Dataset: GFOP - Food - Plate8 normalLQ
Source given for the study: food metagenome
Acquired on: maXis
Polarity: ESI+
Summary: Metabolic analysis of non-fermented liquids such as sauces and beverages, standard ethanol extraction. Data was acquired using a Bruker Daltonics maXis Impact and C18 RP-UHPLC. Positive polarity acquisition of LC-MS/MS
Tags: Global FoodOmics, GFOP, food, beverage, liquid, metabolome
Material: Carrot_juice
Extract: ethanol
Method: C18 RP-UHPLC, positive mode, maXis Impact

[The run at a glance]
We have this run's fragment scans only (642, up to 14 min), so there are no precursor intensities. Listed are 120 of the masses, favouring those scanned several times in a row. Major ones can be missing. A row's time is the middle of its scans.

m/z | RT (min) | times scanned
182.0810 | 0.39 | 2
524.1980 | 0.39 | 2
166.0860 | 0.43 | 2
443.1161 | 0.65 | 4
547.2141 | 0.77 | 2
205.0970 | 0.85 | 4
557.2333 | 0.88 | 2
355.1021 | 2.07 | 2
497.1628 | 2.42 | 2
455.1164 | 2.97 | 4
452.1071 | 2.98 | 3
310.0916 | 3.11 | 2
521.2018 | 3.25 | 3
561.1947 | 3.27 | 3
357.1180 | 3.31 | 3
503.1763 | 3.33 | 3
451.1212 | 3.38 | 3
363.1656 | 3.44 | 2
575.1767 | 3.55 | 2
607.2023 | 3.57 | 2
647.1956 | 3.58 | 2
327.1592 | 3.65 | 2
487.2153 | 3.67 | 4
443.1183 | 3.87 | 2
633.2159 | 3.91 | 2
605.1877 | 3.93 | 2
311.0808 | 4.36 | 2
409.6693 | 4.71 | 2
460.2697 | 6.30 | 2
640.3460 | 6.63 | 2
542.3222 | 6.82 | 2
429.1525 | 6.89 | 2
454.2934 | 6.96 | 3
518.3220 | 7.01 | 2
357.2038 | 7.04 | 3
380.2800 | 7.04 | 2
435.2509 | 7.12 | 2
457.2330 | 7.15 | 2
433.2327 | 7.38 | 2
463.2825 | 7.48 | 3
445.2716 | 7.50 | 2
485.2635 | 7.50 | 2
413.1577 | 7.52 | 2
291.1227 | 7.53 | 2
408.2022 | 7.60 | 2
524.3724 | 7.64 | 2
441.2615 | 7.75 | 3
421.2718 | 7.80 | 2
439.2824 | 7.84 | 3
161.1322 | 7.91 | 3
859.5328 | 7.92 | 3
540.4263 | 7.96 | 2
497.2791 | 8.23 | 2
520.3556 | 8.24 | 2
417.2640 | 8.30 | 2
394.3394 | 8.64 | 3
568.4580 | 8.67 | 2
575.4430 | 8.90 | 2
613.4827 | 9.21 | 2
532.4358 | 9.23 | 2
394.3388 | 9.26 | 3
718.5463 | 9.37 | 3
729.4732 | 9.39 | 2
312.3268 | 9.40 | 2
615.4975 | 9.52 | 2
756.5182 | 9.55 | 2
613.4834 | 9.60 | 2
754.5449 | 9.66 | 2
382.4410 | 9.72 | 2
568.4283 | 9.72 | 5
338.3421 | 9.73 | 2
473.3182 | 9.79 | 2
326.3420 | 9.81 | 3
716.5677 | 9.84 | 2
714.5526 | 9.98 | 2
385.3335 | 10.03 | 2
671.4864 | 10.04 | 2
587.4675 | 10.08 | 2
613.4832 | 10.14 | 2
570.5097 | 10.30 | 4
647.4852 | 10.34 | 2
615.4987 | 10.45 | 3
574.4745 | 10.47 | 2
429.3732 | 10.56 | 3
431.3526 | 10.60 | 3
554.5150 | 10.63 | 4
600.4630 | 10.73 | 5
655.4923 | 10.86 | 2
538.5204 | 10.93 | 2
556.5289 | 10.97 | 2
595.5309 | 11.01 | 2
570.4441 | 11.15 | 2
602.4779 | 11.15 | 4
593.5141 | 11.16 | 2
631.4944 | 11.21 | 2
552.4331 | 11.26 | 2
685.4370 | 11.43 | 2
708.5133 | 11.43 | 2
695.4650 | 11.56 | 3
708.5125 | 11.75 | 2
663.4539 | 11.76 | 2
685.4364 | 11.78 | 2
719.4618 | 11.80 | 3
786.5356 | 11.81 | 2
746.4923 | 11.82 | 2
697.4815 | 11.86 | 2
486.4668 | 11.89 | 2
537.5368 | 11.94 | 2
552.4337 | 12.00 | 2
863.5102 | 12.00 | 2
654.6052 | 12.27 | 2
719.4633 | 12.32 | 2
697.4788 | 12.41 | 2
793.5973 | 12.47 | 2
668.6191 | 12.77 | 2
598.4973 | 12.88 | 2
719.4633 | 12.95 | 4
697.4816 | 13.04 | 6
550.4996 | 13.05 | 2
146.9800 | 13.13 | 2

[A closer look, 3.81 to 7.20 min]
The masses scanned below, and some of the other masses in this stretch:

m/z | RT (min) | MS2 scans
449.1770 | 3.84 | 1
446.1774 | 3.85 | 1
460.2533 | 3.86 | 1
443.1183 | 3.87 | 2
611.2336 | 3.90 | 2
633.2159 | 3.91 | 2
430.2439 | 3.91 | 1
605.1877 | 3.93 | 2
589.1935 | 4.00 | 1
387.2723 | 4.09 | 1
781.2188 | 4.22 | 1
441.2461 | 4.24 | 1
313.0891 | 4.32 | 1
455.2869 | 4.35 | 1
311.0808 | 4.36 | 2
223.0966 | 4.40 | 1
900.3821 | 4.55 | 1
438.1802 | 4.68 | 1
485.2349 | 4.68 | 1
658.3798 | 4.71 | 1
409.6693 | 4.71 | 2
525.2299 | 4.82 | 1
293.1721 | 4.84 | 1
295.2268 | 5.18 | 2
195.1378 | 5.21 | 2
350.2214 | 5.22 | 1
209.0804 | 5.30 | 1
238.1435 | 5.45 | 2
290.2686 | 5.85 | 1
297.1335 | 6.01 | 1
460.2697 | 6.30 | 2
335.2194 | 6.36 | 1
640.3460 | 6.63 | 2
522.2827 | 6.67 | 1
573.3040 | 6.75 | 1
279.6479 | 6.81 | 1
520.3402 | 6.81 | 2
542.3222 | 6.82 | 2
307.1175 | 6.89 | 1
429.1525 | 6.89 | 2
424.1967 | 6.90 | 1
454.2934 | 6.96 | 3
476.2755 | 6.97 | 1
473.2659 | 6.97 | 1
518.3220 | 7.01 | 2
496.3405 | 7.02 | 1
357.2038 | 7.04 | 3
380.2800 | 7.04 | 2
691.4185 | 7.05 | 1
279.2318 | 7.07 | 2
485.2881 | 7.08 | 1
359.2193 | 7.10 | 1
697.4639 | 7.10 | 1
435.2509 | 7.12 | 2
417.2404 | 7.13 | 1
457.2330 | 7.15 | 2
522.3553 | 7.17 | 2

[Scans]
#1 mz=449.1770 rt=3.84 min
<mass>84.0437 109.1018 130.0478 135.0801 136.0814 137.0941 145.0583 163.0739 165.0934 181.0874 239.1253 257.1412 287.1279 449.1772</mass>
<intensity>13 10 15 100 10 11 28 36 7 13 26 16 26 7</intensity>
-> C21H30NaO9+; most likely C21H30O9 as [M+Na]+. No structure assigned. A better scan would help confirm this.
Peaks:
  449.1772 = C21H30NaO9+ precursor
  287.1279 = C17H19O4+
  239.1253 = C11H20NaO4+
  137.0941 = C7H14NaO+
  135.0801 = C9H11O+
  109.1018 = C8H13+

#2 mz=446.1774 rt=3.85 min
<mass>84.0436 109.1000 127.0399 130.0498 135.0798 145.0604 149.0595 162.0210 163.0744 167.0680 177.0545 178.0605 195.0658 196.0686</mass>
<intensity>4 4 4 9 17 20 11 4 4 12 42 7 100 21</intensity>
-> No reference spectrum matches. Formula: undetermined. By mass alone: 145.0604 C5H9N2O3+, 130.0498 C5H8NO3+.

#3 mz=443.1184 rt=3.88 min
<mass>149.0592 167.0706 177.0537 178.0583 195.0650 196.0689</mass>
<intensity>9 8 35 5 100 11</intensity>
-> C19H23O12+; most likely C19H22O12 as [M+H]+. No structure assigned.
Peaks:
  195.0650 = C10H11O4+
  177.0537 = C10H9O3+
  167.0706 = C9H11O3+
  149.0592 = C9H9O2+
Structure candidates for C19H22O12 [M+H]+, most likely first:
  C=CC1C2=CCOC(=O)C2=COC1OC1OC(COC(=O)CC(=O)O)C(O)C(O)C1O (in silico) 20%
  other 80%

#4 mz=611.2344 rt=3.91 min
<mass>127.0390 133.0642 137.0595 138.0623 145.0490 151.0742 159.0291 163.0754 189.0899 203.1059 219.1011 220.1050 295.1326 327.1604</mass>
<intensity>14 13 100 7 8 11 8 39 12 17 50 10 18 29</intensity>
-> C29H39O14+; most likely C29H38O14 as [M+H]+. No structure assigned. Likely class: Lignan glycosides.
Peaks:
  295.1326 = C19H19O3+
  219.1011 = C13H15O3+
  203.1059 = C13H15O2+
  189.0899 = C12H13O2+
  163.0754 = C10H11O2+
  159.0291 = C6H7O5+
  151.0742 = C9H11O2+
  145.0490 = C6H9O4+
  137.0595 = C8H9O2+
  133.0642 = C9H9O+
  127.0390 = C6H7O3+
Structure candidates for C29H38O14 [M+H]+, most likely first:
  COc1cc(CC(CO)C(COC2OC(COC(=O)CC(=O)O)C(O)C(O)C2O)Cc2ccc(O)c(OC)c2)ccc1O (in silico) 18%
  other 82%

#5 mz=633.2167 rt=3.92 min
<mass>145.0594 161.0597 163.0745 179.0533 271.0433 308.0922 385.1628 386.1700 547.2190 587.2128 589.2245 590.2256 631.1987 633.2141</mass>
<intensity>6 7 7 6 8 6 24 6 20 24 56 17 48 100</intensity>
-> Elutes with scan 4, and together they fit one molecule, C29H38O14, as [M+H]+ there and [M+Na]+ here. That would make the ion C29H38NaO14+.

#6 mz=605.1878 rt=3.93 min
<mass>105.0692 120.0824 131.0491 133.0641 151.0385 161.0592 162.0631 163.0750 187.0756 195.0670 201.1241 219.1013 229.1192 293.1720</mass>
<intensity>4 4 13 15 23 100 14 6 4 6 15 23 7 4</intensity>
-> Tentative composition C29H33O14+.
Peaks:
  219.1013 = C13H15O3+
  187.0756 = C12H11O2+
  163.0750 = C10H11O2+
  161.0592 = C10H9O2+
  151.0385 = C8H7O3+
  133.0641 = C9H9O+
  131.0491 = C9H7O+

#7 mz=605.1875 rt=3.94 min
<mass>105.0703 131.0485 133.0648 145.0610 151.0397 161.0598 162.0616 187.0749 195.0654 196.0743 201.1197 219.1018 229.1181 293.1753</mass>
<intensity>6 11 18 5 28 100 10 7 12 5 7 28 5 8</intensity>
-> Tentative composition C29H33O14+.
Peaks:
  293.1753 = C17H25O4+
  219.1018 = C13H15O3+
  195.0654 = C10H11O4+
  187.0749 = C12H11O2+
  161.0598 = C10H9O2+
  151.0397 = C8H7O3+
  133.0648 = C9H9O+
  131.0485 = C9H7O+
  105.0703 = C8H9+

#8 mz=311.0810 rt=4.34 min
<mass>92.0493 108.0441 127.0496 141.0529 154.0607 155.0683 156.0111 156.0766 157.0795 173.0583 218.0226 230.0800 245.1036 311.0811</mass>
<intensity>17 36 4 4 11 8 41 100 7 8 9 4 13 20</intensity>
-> [M+H]+ of C12H14N4O4S, probably Sulfadimethoxine, COc1cc(NS(=O)(=O)c2ccc(N)cc2)nc(OC)n1. Likely class: Benzene and substituted derivatives.
Peaks:
  311.0811 = C12H15N4O4S+ precursor
  245.1036 = C12H13N4O2+ (H2O2S lost)
  218.0226 = C6H8N3O4S+ from *S(=O)(=O)Nc1cc(OC)nc(OC)n1
  156.0766 = C6H10N3O2+ from *Nc1cc(OC)nc(OC)n1
  156.0111 = C6H6NO2S+ from *S(=O)(=O)c1ccc(N)cc1
  154.0607 = C6H8N3O2+ from *Nc1cc(OC)nc(OC)n1
  127.0496 = C5H7N2O2+
  108.0441 = C6H6NO+
  92.0493 = C6H6N+ from *c1ccc(N)cc1
Structure candidates for C12H14N4O4S [M+H]+, most likely first:
  Sulfadimethoxine, COc1cc(NS(=O)(=O)c2ccc(N)cc2)nc(OC)n1 79%
  sulphamoprine, COc1cc(OC)nc(NS(=O)(=O)c2ccc(N)cc2)n1 9%
  Sulfadoxine, COc1ncnc(NS(=O)(=O)c2ccc(N)cc2)c1OC 5%
  other 7%

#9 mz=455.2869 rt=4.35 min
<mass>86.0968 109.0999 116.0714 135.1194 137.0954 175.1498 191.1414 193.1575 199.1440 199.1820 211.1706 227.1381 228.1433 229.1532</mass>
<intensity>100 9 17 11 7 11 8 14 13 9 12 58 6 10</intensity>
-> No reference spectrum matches. Formula: undetermined. By mass alone: 86.0968 C5H12N+. Commonly read as 86.0968 (leucine or isoleucine immonium), though other structures fit.

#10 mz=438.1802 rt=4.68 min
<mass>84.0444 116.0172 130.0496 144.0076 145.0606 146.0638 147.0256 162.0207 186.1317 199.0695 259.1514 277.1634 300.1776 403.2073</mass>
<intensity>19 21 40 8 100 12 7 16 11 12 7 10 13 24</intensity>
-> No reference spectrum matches. Formula candidates: C19H28N5O5S+, score 0.24. By mass alone: 145.0606 C5H9N2O3+, 130.0496 C5H8NO3+, 84.0444 C4H6NO+. Commonly read as 84.0444 (glutamate or glutamine fragment), though other structures fit.

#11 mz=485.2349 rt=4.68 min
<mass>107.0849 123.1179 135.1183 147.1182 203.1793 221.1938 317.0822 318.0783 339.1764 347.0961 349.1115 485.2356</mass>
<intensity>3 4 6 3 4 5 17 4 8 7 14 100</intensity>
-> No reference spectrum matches. Formula: undetermined. Mass differences fit C6H10O4 to 339.1764. By mass alone: 107.0849 C8H11+.

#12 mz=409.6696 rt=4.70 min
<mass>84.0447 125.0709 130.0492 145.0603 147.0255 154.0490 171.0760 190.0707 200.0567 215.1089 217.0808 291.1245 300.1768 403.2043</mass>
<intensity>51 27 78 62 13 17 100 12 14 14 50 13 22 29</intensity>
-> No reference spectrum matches. Formula: undetermined. By mass alone: 171.0760 C7H11N2O3+, 145.0603 C5H9N2O3+, 130.0492 C5H8NO3+, 125.0709 C6H9N2O+, 84.0447 C4H6NO+. Commonly read as 84.0447 (glutamate or glutamine fragment), though other structures fit.

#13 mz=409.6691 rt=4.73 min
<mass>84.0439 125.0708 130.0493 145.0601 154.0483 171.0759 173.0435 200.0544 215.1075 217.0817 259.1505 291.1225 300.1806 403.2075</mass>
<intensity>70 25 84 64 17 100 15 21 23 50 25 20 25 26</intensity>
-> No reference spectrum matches. Formula: undetermined. By mass alone: 171.0759 C7H11N2O3+, 145.0601 C5H9N2O3+, 130.0493 C5H8NO3+, 125.0708 C6H9N2O+, 84.0439 C4H6NO+. Commonly read as 84.0439 (glutamate or glutamine fragment), though other structures fit.

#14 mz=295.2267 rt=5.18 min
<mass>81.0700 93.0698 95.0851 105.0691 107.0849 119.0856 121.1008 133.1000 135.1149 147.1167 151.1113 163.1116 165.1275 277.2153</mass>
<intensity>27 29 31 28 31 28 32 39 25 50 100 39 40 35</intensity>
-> A weak lead: FA 18:3;O, C18H30O3, [M+H]+.
Peaks:
  277.2153 = C18H29O2+ (H2O lost)
  165.1275 = C11H17O+
  163.1116 = C11H15O+
  151.1113 = C10H15O+
  147.1167 = C11H15+
  133.1000 = C10H13+
  121.1008 = C9H13+
  119.0856 = C9H11+
  107.0849 = C8H11+
  105.0691 = C8H9+
  95.0851 = C7H11+
  93.0698 = C7H9+
  81.0700 = C6H9+

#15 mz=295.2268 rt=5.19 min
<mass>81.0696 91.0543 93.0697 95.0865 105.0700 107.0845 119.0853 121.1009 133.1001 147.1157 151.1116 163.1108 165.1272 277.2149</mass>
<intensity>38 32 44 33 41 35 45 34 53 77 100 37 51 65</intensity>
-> Composition C18H31O3+; not identified further.
Peaks:
  277.2149 = C18H29O2+ (H2O lost)
  165.1272 = C11H17O+
  163.1108 = C11H15O+
  151.1116 = C10H15O+
  147.1157 = C11H15+
  133.1001 = C10H13+
  121.1009 = C9H13+
  119.0853 = C9H11+
  107.0845 = C8H11+
  105.0700 = C8H9+
  93.0697 = C7H9+
  91.0543 = C7H7+
  81.0696 = C6H9+

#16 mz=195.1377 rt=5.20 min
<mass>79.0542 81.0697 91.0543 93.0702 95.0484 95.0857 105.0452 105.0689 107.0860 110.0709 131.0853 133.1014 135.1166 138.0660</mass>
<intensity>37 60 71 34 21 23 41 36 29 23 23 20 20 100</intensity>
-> Composition C12H19O2+; not identified further.
Peaks:
  135.1166 = C10H15+ (C2H4O2 lost)
  133.1014 = C10H13+ (C2H6O2 lost)
  131.0853 = C10H11+
  107.0860 = C8H11+ (C4H8O2 lost)
  105.0689 = C8H9+ (C4H10O2 lost)
  95.0857 = C7H11+
  95.0484 = C6H7O+
  93.0702 = C7H9+
  91.0543 = C7H7+
  81.0697 = C6H9+
  79.0542 = C6H7+
Structure candidates for C12H18O2 [M+H]+, most likely first:
  C=C(C)C1CC=C(C)C(OC(C)=O)C1 11%
  Myrtenyl acetate, CC(=O)OCC1=CCC2CC1C2(C)C 8%
  other 81%

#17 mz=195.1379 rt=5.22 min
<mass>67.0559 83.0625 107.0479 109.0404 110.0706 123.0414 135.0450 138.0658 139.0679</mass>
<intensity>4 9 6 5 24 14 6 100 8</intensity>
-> Composition C12H19O2+; not identified further. A better scan would help confirm this. Some main peaks are unassigned, so the spectrum may be mixed.

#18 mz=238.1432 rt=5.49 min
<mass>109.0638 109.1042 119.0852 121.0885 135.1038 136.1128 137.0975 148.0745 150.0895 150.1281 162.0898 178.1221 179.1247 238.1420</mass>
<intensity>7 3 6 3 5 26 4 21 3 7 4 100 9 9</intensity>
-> C13H20NO3+; most likely C13H19NO3 as [M+H]+. No structure assigned. A better scan would help confirm this.
Peaks:
  238.1420 = C13H20NO3+ precursor
  178.1221 = C11H16NO+ (C2H4O2 lost)
  150.1281 = C10H16N+ (C3H4O3 lost)
  148.0745 = C9H10NO+ (C4H10O2 lost)
  119.0852 = C9H11+
  109.0638 = C7H9O+

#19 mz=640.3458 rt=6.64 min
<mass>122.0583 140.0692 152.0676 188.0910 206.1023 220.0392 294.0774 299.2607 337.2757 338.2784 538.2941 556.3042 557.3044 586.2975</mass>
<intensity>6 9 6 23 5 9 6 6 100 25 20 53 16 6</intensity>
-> C29H55NO12P+; most likely C29H54NO12P as [M+H]+. No structure assigned. Likely class: Glycerophospholipids.
Peaks:
  586.2975 = C25H49NO12P+ (C4H6 lost)
  556.3042 = C28H47NO8P+
  538.2941 = C28H45NO7P+
  337.2757 = C24H35N+•
  206.1023 = C8H16NO5+
  188.0910 = C8H14NO4+
Structure candidates for C29H54NO12P [M+H]+, most likely first:
  CCCCCC=CCC=CCCCCCCCC(=O)OCC(O)COP(=O)(O)OCCNCC1(O)OCC(O)C(O)C1O 44%
  CCCCCC=CCC=CCCCCCCCC(=O)OC(CO)COP(=O)(O)OCCNCC1(O)OCC(O)C(O)C1O 27%
  Hexosyl LPE 18:2, CCCCCC=CCC=CCCCCCCCC(=O)OC(CO)COP(=O)(O)OCCNC1OC(CO)C(O)C(O)C1O 6%
  other 23%

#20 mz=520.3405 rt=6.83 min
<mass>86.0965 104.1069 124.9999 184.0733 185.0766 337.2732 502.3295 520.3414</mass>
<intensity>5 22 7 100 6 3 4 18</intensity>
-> lysophosphatidylcholine; LPC 18:2; C26H50NO7P; [M+H]+. Double-bond position and branching are not determined.
Peaks:
  520.3414 = C26H51NO7P+ precursor
  184.0733 = C5H15NO4P+
  124.9999 = C2H6O4P+
  104.1069 = C5H14NO+
  86.0965 = C5H12N+

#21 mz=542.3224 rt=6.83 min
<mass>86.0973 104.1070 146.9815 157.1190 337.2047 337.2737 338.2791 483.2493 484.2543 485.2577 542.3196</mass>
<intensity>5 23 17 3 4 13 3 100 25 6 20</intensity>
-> Elutes with scan 20, and the two masses fit one molecule, C26H50NO7P, as [M+H]+ there and [M+Na]+ here. So this ion is probably C26H50NNaO7P+.
Peaks:
  542.3196 = C26H50NNaO7P+ precursor
  483.2493 = C23H41NaO7P+ (C3H9N lost)
  337.2737 = C21H37O3+
  146.9815 = C2H5NaO4P+
  104.1070 = C5H14NO+

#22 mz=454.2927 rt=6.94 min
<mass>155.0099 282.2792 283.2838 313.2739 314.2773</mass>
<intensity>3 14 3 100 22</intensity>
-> Fragments are those of a lysophosphatidylethanolamine. Mass fits LPE 16:0, C21H44NO7P, as [M+H]+. The spectrum gives chain length, not branching or attachment site.
Peaks:
  313.2739 = C19H37O3+
  282.2792 = C18H36NO+

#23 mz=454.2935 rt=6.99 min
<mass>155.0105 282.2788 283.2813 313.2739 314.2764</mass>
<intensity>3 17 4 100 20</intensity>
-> Fragments are those of a lysophosphatidylethanolamine. Mass fits LPE 16:0, C21H44NO7P, as [M+H]+. Branching and the place of the chain on the backbone are not determined.
Peaks:
  313.2739 = C19H37O3+
  282.2788 = C18H36NO+

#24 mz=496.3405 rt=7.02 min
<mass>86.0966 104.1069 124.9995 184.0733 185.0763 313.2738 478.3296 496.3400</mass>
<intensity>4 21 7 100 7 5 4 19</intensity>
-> lysophosphatidylcholine; LPC 16:0; C24H50NO7P; [M+H]+. The spectrum gives chain length, not branching or attachment site.
Peaks:
  496.3400 = C24H51NO7P+ precursor
  478.3296 = C24H49NO6P+ (H2O lost)
  313.2738 = C19H37O3+
  184.0733 = C5H15NO4P+
  124.9995 = C2H6O4P+
  104.1069 = C5H14NO+
  86.0966 = C5H12N+

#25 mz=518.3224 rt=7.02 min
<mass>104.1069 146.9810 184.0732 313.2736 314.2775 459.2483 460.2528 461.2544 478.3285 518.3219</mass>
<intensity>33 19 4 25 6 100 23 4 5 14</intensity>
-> Elutes with scan 24, and the two masses fit one molecule, C24H50NO7P, as [M+H]+ there and [M+Na]+ here. Tentative: LPC 16:0 (C24H50NO7P, [M+Na]+).
Peaks:
  518.3219 = C24H50NNaO7P+ precursor
  459.2483 = C21H41NaO7P+ (C3H9N lost)
  313.2736 = C19H37O3+
  146.9810 = C2H5NaO4P+
  104.1069 = C5H14NO+

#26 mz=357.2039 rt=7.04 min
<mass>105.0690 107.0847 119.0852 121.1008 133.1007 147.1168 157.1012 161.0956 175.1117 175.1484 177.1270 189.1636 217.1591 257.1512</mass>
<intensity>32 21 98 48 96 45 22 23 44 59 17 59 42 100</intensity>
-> C20H30NaO4+; most likely C20H30O4 as [M+Na]+. No structure assigned.
Peaks:
  257.1512 = C15H22NaO2+
  217.1591 = C15H21O+
  189.1636 = C14H21+
  177.1270 = C12H17O+
  175.1484 = C13H19+
  175.1117 = C12H15O+
  161.0956 = C11H13O+
  157.1012 = C12H13+
  147.1168 = C11H15+
  133.1007 = C10H13+
  121.1008 = C9H13+
  119.0852 = C9H11+
  107.0847 = C8H11+
  105.0690 = C8H9+
Structure candidates for C20H30O4 [M+Na]+, most likely first:
  Crispanone, CC=C(C)C(=O)OC1C=C(C)CCC2(O)C(C(C)C)CC(=O)C12C 18%
  Lapidine, CC=C(C)C(=O)OC1CC(C)=CC(=O)C2(C)CCC(O)(C(C)C)C12 9%
  other 73%

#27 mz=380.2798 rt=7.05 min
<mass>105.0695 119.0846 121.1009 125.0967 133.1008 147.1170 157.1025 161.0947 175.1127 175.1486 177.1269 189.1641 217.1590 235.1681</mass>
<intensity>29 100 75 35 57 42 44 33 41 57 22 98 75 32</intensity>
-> C22H38NO4+; most likely C22H34O4 as [M+NH4]+. No structure assigned.
Peaks:
  235.1681 = C15H23O2+
  217.1590 = C15H21O+
  189.1641 = C14H21+
  177.1269 = C12H17O+
  175.1486 = C13H19+
  147.1170 = C11H15+
  133.1008 = C10H13+
  125.0967 = C8H13O+
  121.1009 = C9H13+
  119.0846 = C9H11+
  105.0695 = C8H9+

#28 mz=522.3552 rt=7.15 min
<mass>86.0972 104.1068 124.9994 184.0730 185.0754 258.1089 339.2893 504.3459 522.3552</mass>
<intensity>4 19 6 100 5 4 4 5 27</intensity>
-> lysophosphatidylcholine; LPC 18:1; C26H52NO7P; [M+H]+.
Peaks:
  522.3552 = C26H53NO7P+ precursor
  504.3459 = C26H51NO6P+ (H2O lost)
  339.2893 = C21H39O3+
  184.0730 = C5H15NO4P+
  124.9994 = C2H6O4P+
  104.1068 = C5H14NO+
  86.0972 = C5H12N+

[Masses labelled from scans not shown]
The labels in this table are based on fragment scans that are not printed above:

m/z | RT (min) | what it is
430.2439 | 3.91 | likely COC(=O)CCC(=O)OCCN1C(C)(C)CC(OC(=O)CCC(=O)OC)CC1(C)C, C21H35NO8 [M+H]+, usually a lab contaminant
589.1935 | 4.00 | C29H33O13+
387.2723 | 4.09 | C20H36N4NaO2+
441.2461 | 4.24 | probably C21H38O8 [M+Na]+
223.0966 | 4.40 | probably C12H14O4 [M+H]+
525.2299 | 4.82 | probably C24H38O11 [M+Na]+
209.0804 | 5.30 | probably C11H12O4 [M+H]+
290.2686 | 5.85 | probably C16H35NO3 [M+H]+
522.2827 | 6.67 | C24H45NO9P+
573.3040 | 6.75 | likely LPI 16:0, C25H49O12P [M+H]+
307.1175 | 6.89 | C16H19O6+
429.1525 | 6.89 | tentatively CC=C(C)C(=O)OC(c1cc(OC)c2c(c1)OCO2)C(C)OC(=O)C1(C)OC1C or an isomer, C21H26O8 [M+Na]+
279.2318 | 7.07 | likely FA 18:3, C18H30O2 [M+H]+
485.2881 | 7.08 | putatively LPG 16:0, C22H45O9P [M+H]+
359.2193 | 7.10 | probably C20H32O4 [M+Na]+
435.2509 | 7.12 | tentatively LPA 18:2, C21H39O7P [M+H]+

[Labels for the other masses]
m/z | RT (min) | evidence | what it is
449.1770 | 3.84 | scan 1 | probably C21H30O9 [M+Na]+
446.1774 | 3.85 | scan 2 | no label
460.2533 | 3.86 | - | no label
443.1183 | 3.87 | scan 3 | probably C19H22O12 [M+H]+
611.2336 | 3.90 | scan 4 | probably C29H38O14 [M+H]+
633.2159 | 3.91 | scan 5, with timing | probably [M+Na]+ of the molecule that gives 611.2336 (C29H38O14)
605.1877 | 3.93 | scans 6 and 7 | tentatively C29H33O14+
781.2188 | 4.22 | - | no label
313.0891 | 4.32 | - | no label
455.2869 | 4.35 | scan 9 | no label
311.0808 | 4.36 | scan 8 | likely Sulfadimethoxine, C12H14N4O4S [M+H]+, often an added standard
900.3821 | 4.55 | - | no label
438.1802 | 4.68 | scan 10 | no label
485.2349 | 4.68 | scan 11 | no label
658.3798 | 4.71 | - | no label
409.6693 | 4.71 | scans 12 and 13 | no label
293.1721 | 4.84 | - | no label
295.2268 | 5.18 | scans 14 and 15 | tentatively FA 18:3;O, C18H30O3 [M+H]+
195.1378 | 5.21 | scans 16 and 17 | C12H19O2+
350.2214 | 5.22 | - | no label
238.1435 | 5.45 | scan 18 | probably C13H19NO3 [M+H]+
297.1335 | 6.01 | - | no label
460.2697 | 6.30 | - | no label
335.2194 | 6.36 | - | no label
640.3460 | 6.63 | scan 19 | probably C29H54NO12P [M+H]+
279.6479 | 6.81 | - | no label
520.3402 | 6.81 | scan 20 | LPC 18:2, C26H50NO7P [M+H]+
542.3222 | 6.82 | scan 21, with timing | probably [M+Na]+ of the molecule that gives 520.3402 (LPC 18:2)
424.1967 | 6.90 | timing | probably [M+NH4]+ of the molecule that gives 429.1525 (C21H26O8)
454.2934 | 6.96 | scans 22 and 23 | LPE 16:0, C21H44NO7P [M+H]+
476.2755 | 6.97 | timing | probably [M+Na]+ of the molecule that gives 454.2934 (LPE 16:0)
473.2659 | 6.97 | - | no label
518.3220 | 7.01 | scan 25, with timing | probably [M+Na]+ of the molecule that gives 496.3405 (LPC 16:0)
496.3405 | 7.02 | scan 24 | LPC 16:0, C24H50NO7P [M+H]+
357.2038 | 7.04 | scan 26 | probably C20H30O4 [M+Na]+
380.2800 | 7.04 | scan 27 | probably C22H34O4 [M+NH4]+
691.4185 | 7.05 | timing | probably [2M+Na]+ of the molecule that gives 357.2038 (C20H30O4)
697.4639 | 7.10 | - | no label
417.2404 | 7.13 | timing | probably [M+H-H2O]+ of the molecule that gives 435.2509 (tentatively LPA 18:2)
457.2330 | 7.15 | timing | probably [M+Na]+ of the molecule that gives 435.2509 (tentatively LPA 18:2)
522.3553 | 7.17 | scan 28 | LPC 18:1, C26H52NO7P [M+H]+

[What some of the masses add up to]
- At 3.90 min, 2 masses probably come from one molecule, C29H38O14: 611.2336 [M+H]+ and 633.2159 [M+Na]+.
- At 6.81 min, 2 masses probably come from one molecule, LPC 18:2 (C26H50NO7P): 520.3402 [M+H]+ and 542.3222 [M+Na]+.
- At 6.89 min, 2 masses probably come from one molecule, tentatively CC=C(C)C(=O)OC(c1cc(OC)c2c(c1)OCO2)C(C)OC(=O)C1(C)OC1C or an isomer (C21H26O8): 429.1525 [M+Na]+ and 424.1967 [M+NH4]+.
- At 6.96 min, 2 masses probably come from one molecule, LPE 16:0 (C21H44NO7P): 454.2934 [M+H]+ and 476.2755 [M+Na]+.
- At 7.02 min, 2 masses probably come from one molecule, LPC 16:0 (C24H50NO7P): 496.3405 [M+H]+ and 518.3220 [M+Na]+.
- At 7.04 min, 2 masses probably come from one molecule, C20H30O4: 357.2038 [M+Na]+ and 691.4185 [2M+Na]+.
- At 7.12 min, 3 masses probably come from one molecule, tentatively LPA 18:2 (C21H39O7P): 435.2509 [M+H]+, 457.2330 [M+Na]+ and 417.2404 [M+H-H2O]+.